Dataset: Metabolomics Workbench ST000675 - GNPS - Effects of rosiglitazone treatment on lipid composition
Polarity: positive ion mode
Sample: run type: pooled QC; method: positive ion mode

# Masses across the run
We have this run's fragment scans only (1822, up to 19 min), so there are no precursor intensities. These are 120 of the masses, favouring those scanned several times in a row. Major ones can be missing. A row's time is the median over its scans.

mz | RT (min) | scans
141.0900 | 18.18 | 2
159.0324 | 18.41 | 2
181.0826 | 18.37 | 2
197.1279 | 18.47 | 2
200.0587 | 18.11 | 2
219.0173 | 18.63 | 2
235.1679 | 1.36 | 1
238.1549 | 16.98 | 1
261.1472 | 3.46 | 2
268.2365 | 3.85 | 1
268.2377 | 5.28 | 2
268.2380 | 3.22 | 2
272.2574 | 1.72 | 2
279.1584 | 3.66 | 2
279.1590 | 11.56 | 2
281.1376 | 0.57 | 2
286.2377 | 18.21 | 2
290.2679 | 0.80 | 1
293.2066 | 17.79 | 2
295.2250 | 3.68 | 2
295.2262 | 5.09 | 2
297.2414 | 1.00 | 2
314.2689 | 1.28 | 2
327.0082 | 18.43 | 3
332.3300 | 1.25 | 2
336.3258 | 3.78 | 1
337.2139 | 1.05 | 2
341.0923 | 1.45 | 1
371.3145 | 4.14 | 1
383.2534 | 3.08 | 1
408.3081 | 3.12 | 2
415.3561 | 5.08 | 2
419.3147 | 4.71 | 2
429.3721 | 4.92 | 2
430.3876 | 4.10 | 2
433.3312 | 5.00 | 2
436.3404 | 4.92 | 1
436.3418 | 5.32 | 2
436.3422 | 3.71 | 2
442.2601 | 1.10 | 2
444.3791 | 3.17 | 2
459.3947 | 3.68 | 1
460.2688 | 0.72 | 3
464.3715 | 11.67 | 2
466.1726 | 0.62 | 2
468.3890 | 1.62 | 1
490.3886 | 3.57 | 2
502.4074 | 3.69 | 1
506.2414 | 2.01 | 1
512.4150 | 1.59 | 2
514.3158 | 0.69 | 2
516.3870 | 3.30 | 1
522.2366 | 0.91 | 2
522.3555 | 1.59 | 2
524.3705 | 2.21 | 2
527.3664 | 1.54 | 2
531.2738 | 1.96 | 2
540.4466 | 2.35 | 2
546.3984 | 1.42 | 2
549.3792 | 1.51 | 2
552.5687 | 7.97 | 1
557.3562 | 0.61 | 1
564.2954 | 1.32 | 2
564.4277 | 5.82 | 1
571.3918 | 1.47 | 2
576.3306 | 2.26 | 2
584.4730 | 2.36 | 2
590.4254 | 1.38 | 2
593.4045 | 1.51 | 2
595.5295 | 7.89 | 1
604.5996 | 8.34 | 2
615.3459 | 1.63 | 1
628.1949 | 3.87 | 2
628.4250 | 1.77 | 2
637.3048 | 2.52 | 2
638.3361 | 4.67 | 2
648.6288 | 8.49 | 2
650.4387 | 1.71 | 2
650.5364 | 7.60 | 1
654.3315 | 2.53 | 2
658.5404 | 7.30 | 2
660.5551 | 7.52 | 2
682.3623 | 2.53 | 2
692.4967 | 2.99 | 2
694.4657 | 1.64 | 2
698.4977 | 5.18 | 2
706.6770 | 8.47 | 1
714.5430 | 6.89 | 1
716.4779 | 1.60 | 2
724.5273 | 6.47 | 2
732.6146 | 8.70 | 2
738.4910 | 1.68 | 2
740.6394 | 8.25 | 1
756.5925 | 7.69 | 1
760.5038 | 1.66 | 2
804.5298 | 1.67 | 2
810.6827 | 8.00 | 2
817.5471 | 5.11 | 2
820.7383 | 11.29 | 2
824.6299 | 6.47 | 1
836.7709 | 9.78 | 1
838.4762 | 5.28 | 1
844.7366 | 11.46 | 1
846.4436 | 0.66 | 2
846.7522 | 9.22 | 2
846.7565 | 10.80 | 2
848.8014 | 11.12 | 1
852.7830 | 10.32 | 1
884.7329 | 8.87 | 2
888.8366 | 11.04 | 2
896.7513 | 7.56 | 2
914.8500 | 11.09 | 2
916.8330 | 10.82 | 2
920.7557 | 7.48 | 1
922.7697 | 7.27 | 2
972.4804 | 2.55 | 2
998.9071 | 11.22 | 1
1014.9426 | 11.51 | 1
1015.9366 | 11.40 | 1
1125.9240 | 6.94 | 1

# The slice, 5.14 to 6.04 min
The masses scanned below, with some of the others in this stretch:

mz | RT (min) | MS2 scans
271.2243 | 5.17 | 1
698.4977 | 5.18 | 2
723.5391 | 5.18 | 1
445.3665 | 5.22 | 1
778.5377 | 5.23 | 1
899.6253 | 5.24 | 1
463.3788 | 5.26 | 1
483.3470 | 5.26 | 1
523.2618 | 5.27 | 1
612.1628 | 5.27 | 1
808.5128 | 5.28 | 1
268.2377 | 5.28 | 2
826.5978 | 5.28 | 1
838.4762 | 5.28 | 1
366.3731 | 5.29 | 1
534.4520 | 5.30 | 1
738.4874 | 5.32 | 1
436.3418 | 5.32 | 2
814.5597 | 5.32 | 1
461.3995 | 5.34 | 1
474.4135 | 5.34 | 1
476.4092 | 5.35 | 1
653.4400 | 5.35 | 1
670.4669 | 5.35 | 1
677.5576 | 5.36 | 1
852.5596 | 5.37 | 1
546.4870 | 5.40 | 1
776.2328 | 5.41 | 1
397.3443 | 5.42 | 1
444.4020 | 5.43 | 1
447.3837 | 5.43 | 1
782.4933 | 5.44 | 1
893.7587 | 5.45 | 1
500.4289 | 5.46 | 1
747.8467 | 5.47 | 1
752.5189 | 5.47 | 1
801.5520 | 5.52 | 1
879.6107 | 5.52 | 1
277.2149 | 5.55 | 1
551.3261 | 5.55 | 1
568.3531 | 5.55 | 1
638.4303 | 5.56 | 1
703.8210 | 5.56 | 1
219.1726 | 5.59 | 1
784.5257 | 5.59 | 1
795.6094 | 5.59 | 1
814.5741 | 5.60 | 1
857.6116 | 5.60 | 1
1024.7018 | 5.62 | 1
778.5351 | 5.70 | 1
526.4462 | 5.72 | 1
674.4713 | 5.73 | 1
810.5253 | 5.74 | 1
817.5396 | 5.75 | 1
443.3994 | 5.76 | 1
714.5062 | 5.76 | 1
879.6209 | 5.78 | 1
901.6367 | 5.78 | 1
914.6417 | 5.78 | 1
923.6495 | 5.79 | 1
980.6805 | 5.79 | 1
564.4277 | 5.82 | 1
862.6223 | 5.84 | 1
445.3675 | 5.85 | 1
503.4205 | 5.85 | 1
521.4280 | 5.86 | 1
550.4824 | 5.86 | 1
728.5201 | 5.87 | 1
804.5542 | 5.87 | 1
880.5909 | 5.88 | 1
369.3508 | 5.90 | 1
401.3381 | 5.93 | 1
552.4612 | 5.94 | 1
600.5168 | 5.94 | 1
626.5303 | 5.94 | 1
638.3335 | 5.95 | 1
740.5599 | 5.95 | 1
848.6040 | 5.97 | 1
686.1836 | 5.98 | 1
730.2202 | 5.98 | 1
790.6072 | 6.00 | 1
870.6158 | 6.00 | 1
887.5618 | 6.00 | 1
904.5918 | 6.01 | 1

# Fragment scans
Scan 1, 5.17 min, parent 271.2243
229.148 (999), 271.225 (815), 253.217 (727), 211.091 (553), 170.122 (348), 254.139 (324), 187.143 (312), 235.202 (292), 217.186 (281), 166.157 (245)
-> Precursor loses 2 H2O to 235.202.

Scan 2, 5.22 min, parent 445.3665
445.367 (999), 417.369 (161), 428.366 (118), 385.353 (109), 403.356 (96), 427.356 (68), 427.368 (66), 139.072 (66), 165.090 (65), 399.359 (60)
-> Ion formula probably C29H49O3+. This scan alone may not settle the call.

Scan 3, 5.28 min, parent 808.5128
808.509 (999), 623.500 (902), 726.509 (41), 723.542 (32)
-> Level 3: PS 38:6 | C44H74NO10P | [M+H]+.
Peak assignments: 726.509 C40H73NO8P+; 808.509 C44H75NO10P+ precursor

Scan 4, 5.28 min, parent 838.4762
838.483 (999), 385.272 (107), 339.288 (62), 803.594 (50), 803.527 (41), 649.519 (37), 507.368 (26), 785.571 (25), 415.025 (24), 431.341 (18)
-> Ion formula probably C48H69KN3O7+. Another ion of the same compound would help confirm this.
Peak assignments: 339.288 C21H39O3+; 838.483 C48H69KN3O7+ precursor

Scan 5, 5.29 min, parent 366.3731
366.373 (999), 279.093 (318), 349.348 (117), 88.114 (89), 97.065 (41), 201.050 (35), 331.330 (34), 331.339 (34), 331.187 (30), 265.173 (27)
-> Ion formula probably C24H48NO+.

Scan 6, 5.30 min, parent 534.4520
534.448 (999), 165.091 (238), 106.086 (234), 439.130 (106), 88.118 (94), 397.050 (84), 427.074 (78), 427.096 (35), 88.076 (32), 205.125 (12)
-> Fragments with one fitting formula: 106.086 C4H12NO2+, 88.076 C4H10NO+.

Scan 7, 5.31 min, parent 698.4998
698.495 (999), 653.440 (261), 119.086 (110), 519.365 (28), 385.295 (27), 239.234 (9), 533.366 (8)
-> Candidate ion formulas, none certain: C42H68NO7+ 0.44. Precursor loses C2H7N to 653.440. Fragments with one fitting formula: 119.086 C9H11+.

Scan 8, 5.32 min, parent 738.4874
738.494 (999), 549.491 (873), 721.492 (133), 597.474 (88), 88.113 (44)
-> Precursor loses C2H8NO4P to 597.474. Fragments with one fitting formula: 88.113 C5H14N+.

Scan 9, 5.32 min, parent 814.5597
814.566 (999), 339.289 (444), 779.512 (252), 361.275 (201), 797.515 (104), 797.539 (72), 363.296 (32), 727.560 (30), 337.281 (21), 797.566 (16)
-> Ion C44H81NO10P+, likely [M+NH4]+ of C44H77O10P; structure open. Class: Glycerophospholipids.
Peak assignments: 339.289 C21H39O3+; 361.275 C23H37O3+; 797.539 C44H78O10P+; 814.566 C44H81NO10P+ precursor

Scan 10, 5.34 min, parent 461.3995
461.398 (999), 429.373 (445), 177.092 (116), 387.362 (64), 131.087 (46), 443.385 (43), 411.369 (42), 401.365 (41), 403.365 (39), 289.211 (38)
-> Ion C30H53O3+, likely [M+H]+ of C30H52O3; structure open.
Possible structures for C30H52O3 [M+H]+ (probability): COC12OC(C)(CCCC(C)CCCC(C)CCCC(C)C)CCC1=C(C)C(=O)C(C)=C2C, p=23%; COCc1c(C)c(C)c(O)c2c1OC(C)(CCCC(C)CCCC(C)CCCC(C)C)CC2, p=11%; COCc1c(C)c2c(c(C)c1O)CCC(C)(CCCC(C)CCCC(C)CCCC(C)C)O2, p=6%; COC1Cc2c(C)c(O)c(C)c(C)c2OC1(C)CCCC(C)CCCC(C)CCCC(C)C, p=6%; COC(C)(CCCC(C)CCCC(C)CCCC(C)C)CCC1=C(C)C(=O)C(C)=C(C)C1=O, p=6%; something else, p=48%
Peak assignments: 131.087 C10H11+; 177.092 C11H13O2+; 387.362 C27H47O+; 429.373 C29H49O2+; 461.398 C30H53O3+ precursor

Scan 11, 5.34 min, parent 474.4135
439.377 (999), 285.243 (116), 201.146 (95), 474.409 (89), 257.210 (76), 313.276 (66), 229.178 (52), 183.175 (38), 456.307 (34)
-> Ion C27H56NO5+, likely [M+NH4]+ of C27H52O5; structure open.
Peak assignments: 257.210 C15H29O3+; 285.243 C17H33O3+; 313.276 C19H37O3+; 439.377 C27H51O4+

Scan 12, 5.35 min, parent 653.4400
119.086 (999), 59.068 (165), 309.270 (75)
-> Ion formula probably C40H61O7+. Another ion of the same compound would help confirm this.
Peak assignments: 119.086 C9H11+

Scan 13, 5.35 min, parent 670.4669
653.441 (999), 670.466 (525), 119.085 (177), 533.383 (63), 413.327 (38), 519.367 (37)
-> Ion C40H64NO7+, likely [M+NH4]+ of C40H60O7; structure open.
Peak assignments: 119.085 C9H11+; 533.383 C32H53O6+; 653.441 C40H61O7+; 670.466 C40H64NO7+ precursor

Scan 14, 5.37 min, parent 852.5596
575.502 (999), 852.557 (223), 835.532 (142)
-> Ion C43H83NO13P+, likely [M+NH4]+ of C43H79O13P; structure open.
Peak assignments: 575.502 C37H67O4+; 835.532 C43H80O13P+; 852.557 C43H83NO13P+ precursor

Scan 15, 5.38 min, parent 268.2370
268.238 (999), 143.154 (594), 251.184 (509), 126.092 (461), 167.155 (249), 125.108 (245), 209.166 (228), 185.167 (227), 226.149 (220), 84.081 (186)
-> Fragments with one fitting formula: 167.155 C10H19N2+, 143.154 C8H19N2+, 84.081 C5H10N+. Often a marker: 84.081 (lysine or pipecolate immonium); isomers are possible.

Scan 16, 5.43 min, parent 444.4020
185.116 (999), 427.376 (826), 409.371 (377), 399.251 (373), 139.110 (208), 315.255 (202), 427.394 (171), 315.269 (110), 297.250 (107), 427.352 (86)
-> Ion C26H54NO4+, likely [M+NH4]+ of C26H50O4; structure open. This scan alone may not settle the call.
Peak assignments: 185.116 C10H17O3+; 315.255 C18H35O4+; 409.371 C26H49O3+; 427.376 C26H51O4+

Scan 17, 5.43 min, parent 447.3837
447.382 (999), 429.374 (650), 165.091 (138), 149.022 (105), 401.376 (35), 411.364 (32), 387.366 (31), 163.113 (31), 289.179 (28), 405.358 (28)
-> Composition C29H51O3+; not identified further.
Peak assignments: 163.113 C11H15O+; 165.091 C10H13O2+; 387.366 C27H47O+; 401.376 C28H49O+; 411.364 C29H47O+; 429.374 C29H49O2+; 447.382 C29H51O3+ precursor

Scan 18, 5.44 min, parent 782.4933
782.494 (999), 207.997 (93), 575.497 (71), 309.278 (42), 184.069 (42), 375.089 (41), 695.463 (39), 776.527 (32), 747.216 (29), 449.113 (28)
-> Likely the lipid PS 34:2 (C40H74NO10P, [M+Na]+).

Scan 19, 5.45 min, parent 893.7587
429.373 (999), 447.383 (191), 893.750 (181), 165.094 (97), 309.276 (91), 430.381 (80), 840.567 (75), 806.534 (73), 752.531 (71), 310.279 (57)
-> Ion formula probably C58H101O6+.
Peak assignments: 429.373 C29H49O2+; 447.383 C29H51O3+

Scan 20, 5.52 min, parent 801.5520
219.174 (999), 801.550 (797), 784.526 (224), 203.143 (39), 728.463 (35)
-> Tentatively Irganox 3114, CC(C)(C)c1cc(Cn2c(=O)n(Cc3cc(C(C)(C)C)c(O)c(C(C)(C)C)c3)c(=O)n(Cc3cc(C(C)(C)C)c(O)c(C(C)(C)C)c3)c2=O)cc(C(C)(C)C)c1O (C48H69N3O6, [M+NH4]+).
Possible structures for C48H69N3O6 [M+NH4]+ (probability): Irganox 3114, CC(C)(C)c1cc(Cn2c(=O)n(Cc3cc(C(C)(C)C)c(O)c(C(C)(C)C)c3)c(=O)n(Cc3cc(C(C)(C)C)c(O)c(C(C)(C)C)c3)c2=O)cc(C(C)(C)C)c1O, p=65%; something else, p=35%
Peak assignments: 219.174 C15H23O+; 784.526 C48H70N3O6+; 801.550 C48H73N4O6+ precursor

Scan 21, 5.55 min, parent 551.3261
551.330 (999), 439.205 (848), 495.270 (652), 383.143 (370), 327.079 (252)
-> Tentatively bis(2,4-ditert-butylphenyl) phenyl phosphate, CC(C)(C)c1ccc(OP(=O)(Oc2ccccc2)Oc2ccc(C(C)(C)C)cc2C(C)(C)C)c(C(C)(C)C)c1 (C34H47O4P, [M+H]+). Class: Organic phosphoric acids and derivatives.
Possible structures for C34H47O4P [M+H]+ (probability): bis(2,4-ditert-butylphenyl) phenyl phosphate, CC(C)(C)c1ccc(OP(=O)(Oc2ccccc2)Oc2ccc(C(C)(C)C)cc2C(C)(C)C)c(C(C)(C)C)c1, p=55%; something else, p=45%
Peak assignments: 327.079 C18H16O4P+; 383.143 C22H24O4P+; 439.205 C26H32O4P+; 495.270 C30H40O4P+; 551.330 C34H48O4P+ precursor

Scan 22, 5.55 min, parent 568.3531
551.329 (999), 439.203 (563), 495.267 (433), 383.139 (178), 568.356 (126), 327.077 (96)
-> Comes out with scan 21, and together they fit one molecule, C34H47O4P, as [M+H]+ there and [M+NH4]+ here. So this ion is probably C34H51NO4P+.
Possible structures for C34H47O4P [M+NH4]+ (probability): bis(2,4-ditert-butylphenyl) phenyl phosphate, CC(C)(C)c1ccc(OP(=O)(Oc2ccccc2)Oc2ccc(C(C)(C)C)cc2C(C)(C)C)c(C(C)(C)C)c1, p=22%; CC(C)(C)c1ccc(OP(=O)(Oc2ccc(C(C)(C)C)cc2)Oc2ccc(C(C)(C)C)cc2C(C)(C)C)cc1 (in silico), p=12%; something else, p=66%
Peak assignments: 327.077 C18H16O4P+; 383.139 C22H24O4P+; 439.203 C26H32O4P+; 495.267 C30H40O4P+; 551.329 C34H48O4P+; 568.356 C34H51NO4P+ precursor

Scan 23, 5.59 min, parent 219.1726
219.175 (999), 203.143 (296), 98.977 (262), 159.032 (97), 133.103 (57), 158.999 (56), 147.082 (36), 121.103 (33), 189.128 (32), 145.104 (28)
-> No confident match or formula.

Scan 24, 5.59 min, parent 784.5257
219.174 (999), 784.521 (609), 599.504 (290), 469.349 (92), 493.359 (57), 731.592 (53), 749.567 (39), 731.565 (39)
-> Comes out with scan 20, and together they fit one molecule, C48H69N3O6, as [M+NH4]+ there and [M+H]+ here. That would make the ion C48H70N3O6+.
Possible structures for C48H69N3O6 [M+H]+ (probability): Irganox 3114, CC(C)(C)c1cc(Cn2c(=O)n(Cc3cc(C(C)(C)C)c(O)c(C(C)(C)C)c3)c(=O)n(Cc3cc(C(C)(C)C)c(O)c(C(C)(C)C)c3)c2=O)cc(C(C)(C)C)c1O, p=29%; something else, p=71%
Peak assignments: 219.174 C15H23O+; 469.349 C34H45O+; 493.359 C35H45N2+; 784.521 C48H70N3O6+ precursor

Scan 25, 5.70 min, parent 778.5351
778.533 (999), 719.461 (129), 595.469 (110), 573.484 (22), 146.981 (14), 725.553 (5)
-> Ion formula probably C42H78NNaO8P+.
Peak assignments: 719.461 C39H69NaO8P+; 725.553 C42H78O7P+; 778.533 C42H78NNaO8P+ precursor

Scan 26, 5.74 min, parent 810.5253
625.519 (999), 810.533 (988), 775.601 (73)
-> phosphatidylserine; PS 38:5; C44H76NO10P; [M+H]+.

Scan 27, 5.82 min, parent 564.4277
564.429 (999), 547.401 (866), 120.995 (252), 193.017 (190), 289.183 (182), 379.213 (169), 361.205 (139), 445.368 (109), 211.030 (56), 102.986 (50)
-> Ion C30H62NO6S+, likely [M+NH4]+ of C30H58O6S; structure open.
Possible structures for C30H58O6S [M+NH4]+ (probability): Propanoic acid, 3,3'-sulfonylbis-, didodecyl ester, CCCCCCCCCCCCOC(=O)CCS(=O)(=O)CCC(=O)OCCCCCCCCCCCC, p=40%; something else, p=60%
Peak assignments: 102.986 C3H3O2S+; 120.995 C3H5O3S+; 193.017 C6H9O5S+; 289.183 C15H29O3S+; 379.213 C18H35O6S+; 547.401 C30H59O6S+; 564.429 C30H62NO6S+ precursor

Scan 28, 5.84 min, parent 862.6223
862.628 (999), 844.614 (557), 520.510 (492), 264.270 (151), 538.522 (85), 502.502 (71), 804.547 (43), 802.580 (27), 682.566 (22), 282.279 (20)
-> Composition C46H88NO13+; not identified further.
Peak assignments: 264.270 C18H34N+; 502.502 C34H64NO+; 520.510 C34H66NO2+; 538.522 C34H68NO3+; 804.547 C42H78NO13+; 844.614 C46H86NO12+; 862.628 C46H88NO13+ precursor

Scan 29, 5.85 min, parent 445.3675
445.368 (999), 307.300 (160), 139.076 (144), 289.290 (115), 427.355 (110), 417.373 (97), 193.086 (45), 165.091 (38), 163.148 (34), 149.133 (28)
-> Composition C29H49O3+; not identified further.
Peak assignments: 139.076 C8H11O2+; 149.133 C11H17+; 163.148 C12H19+; 165.091 C10H13O2+; 193.086 C11H13O3+; 289.290 C21H37+; 307.300 C21H39O+; 417.373 C28H49O2+; 427.355 C29H47O2+; 445.368 C29H49O3+ precursor

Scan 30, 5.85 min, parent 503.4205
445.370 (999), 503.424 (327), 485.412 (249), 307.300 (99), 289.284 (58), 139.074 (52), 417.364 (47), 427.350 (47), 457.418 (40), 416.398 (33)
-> C31H55N2O3+ fits the precursor's mass; [M+H]+ of C31H54N2O3. Structure not assigned.
Peak assignments: 289.284 C16H37N2O2+; 307.300 C21H39O+; 445.370 C29H49O3+; 457.418 C30H53N2O+; 485.412 C31H53N2O2+; 503.424 C31H55N2O3+ precursor

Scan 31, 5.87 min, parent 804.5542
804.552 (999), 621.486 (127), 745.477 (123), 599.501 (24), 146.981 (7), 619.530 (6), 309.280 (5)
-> Ion C44H80NNaO8P+, likely [M+Na]+ of C44H80NO8P; structure open.
Peak assignments: 146.981 C2H5NaO4P+; 309.280 C20H37O2+; 745.477 C41H71NaO8P+; 804.552 C44H80NNaO8P+ precursor

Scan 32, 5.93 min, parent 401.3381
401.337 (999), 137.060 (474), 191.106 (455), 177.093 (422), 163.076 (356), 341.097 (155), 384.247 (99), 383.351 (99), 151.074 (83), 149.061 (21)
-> Candidate ion formulas, none certain: C27H45O2+ 0.20.

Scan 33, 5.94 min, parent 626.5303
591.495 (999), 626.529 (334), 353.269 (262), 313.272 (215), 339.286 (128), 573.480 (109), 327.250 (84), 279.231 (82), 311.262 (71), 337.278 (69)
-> Ion formula probably C37H72NO6+.
Peak assignments: 279.231 C18H31O2+; 313.272 C19H37O3+; 353.269 C21H37O4+; 591.495 C37H67O5+

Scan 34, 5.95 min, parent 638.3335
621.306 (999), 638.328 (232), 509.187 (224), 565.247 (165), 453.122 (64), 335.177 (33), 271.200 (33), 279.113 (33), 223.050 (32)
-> Ion formula probably C33H54NO7P2+.

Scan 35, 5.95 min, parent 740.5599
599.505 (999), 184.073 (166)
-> Composition C42H79NO7P+; not identified further.
Peak assignments: 184.073 C5H15NO4P+; 599.505 C39H67O4+

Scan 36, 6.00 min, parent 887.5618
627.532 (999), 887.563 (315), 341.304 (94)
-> A weak lead: PI 38:4, C47H83O13P, [M+H]+.
Peak assignments: 341.304 C21H41O3+; 887.563 C47H84O13P+ precursor

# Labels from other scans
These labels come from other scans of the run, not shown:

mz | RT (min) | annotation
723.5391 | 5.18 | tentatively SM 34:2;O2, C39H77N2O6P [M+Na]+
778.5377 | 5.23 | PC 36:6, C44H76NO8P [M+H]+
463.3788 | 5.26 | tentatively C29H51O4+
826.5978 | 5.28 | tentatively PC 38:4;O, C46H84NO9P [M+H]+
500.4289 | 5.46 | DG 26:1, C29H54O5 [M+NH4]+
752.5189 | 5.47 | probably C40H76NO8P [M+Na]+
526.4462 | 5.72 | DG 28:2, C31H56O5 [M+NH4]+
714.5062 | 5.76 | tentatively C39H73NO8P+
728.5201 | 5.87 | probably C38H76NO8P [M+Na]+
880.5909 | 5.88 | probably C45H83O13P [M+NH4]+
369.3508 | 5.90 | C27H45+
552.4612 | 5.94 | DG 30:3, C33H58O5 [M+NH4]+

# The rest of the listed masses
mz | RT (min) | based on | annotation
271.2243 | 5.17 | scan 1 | no label
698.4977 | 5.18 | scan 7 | no label
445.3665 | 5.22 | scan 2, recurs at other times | tentatively C29H49O3+ (perhaps background, or a peak's tail)
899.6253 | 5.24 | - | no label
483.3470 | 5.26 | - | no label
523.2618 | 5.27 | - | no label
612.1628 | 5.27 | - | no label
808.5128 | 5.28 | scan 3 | PS 38:6, C44H74NO10P [M+H]+
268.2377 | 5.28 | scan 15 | no label
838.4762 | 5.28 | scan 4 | tentatively C48H69KN3O7+
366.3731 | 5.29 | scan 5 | tentatively C24H48NO+
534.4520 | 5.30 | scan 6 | no label
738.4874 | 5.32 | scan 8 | no label
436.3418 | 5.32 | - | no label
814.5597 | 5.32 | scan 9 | probably C44H77O10P [M+NH4]+
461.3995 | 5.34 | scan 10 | probably C30H52O3 [M+H]+
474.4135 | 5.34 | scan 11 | probably C27H52O5 [M+NH4]+
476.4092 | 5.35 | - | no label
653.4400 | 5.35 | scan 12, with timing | probably [M+H]+ of the molecule that gives 670.4669 (C40H60O7)
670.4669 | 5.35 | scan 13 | probably C40H60O7 [M+NH4]+
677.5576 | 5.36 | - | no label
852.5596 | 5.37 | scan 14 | probably C43H79O13P [M+NH4]+
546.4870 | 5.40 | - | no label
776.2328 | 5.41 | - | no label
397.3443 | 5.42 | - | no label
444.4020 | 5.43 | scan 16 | probably C26H50O4 [M+NH4]+
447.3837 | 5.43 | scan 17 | C29H51O3+
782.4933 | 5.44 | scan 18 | likely PS 34:2, C40H74NO10P [M+Na]+
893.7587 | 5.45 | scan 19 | tentatively C58H101O6+
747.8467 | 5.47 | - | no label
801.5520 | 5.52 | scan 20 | tentatively Irganox 3114, C48H69N3O6 [M+NH4]+, usually a lab contaminant
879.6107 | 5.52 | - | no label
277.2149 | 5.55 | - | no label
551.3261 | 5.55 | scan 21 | tentatively bis(2,4-ditert-butylphenyl) phenyl phosphate, C34H47O4P [M+H]+, usually a lab contaminant
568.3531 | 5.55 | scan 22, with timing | probably [M+NH4]+ of the molecule that gives 551.3261 (tentatively bis(2,4-ditert-butylphenyl) phenyl phosphate), usually a lab contaminant
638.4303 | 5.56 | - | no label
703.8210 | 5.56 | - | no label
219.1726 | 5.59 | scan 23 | no label
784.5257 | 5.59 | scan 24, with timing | probably [M+H]+ of the molecule that gives 801.5520 (tentatively Irganox 3114), usually a lab contaminant
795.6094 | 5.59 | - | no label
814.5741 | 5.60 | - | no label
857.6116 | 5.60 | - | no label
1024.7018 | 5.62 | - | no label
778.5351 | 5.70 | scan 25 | tentatively C42H78NNaO8P+
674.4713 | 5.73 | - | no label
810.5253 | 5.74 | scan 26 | PS 38:5, C44H76NO10P [M+H]+
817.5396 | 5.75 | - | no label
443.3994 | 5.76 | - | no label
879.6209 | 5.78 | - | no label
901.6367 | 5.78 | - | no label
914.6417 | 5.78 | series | likely an ethoxylated polymer, one of a series with steps of C2H4O
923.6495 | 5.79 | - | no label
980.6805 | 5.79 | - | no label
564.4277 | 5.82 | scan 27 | probably C30H58O6S [M+NH4]+
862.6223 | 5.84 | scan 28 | C46H88NO13+
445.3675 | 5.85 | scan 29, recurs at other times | C29H49O3+ (perhaps background, or a peak's tail)
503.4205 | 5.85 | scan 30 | probably C31H54N2O3 [M+H]+
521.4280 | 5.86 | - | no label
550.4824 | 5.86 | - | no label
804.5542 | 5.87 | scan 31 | probably C44H80NO8P [M+Na]+
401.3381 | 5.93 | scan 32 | no label
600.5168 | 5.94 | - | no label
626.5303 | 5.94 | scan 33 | tentatively C37H72NO6+
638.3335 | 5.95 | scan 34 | tentatively C33H54NO7P2+
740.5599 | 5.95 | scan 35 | C42H79NO7P+
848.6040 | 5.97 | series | likely an ethoxylated polymer, one of a series with steps of C2H4O
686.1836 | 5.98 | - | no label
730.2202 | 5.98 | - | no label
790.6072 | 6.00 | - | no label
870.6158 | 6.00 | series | likely an ethoxylated polymer, one of a series with steps of C2H4O
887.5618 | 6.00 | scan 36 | tentatively PI 38:4, C47H83O13P [M+H]+
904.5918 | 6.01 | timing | probably [M+NH4]+ of the molecule that gives 887.5618 (tentatively PI 38:4)

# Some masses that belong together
- At 5.35 min, 2 masses probably come from one molecule, C40H60O7: 670.4669 [M+NH4]+ and 653.4400 [M+H]+.
- At 5.52 min, 2 masses probably come from one molecule, tentatively Irganox 3114 (C48H69N3O6), usually a lab contaminant: 801.5520 [M+NH4]+ and 784.5257 [M+H]+.
- At 5.55 min, 2 masses probably come from one molecule, tentatively bis(2,4-ditert-butylphenyl) phenyl phosphate (C34H47O4P), usually a lab contaminant: 551.3261 [M+H]+ and 568.3531 [M+NH4]+.
- At 6.00 min, 2 masses probably come from one molecule, tentatively PI 38:4 (C47H83O13P): 887.5618 [M+H]+ and 904.5918 [M+NH4]+.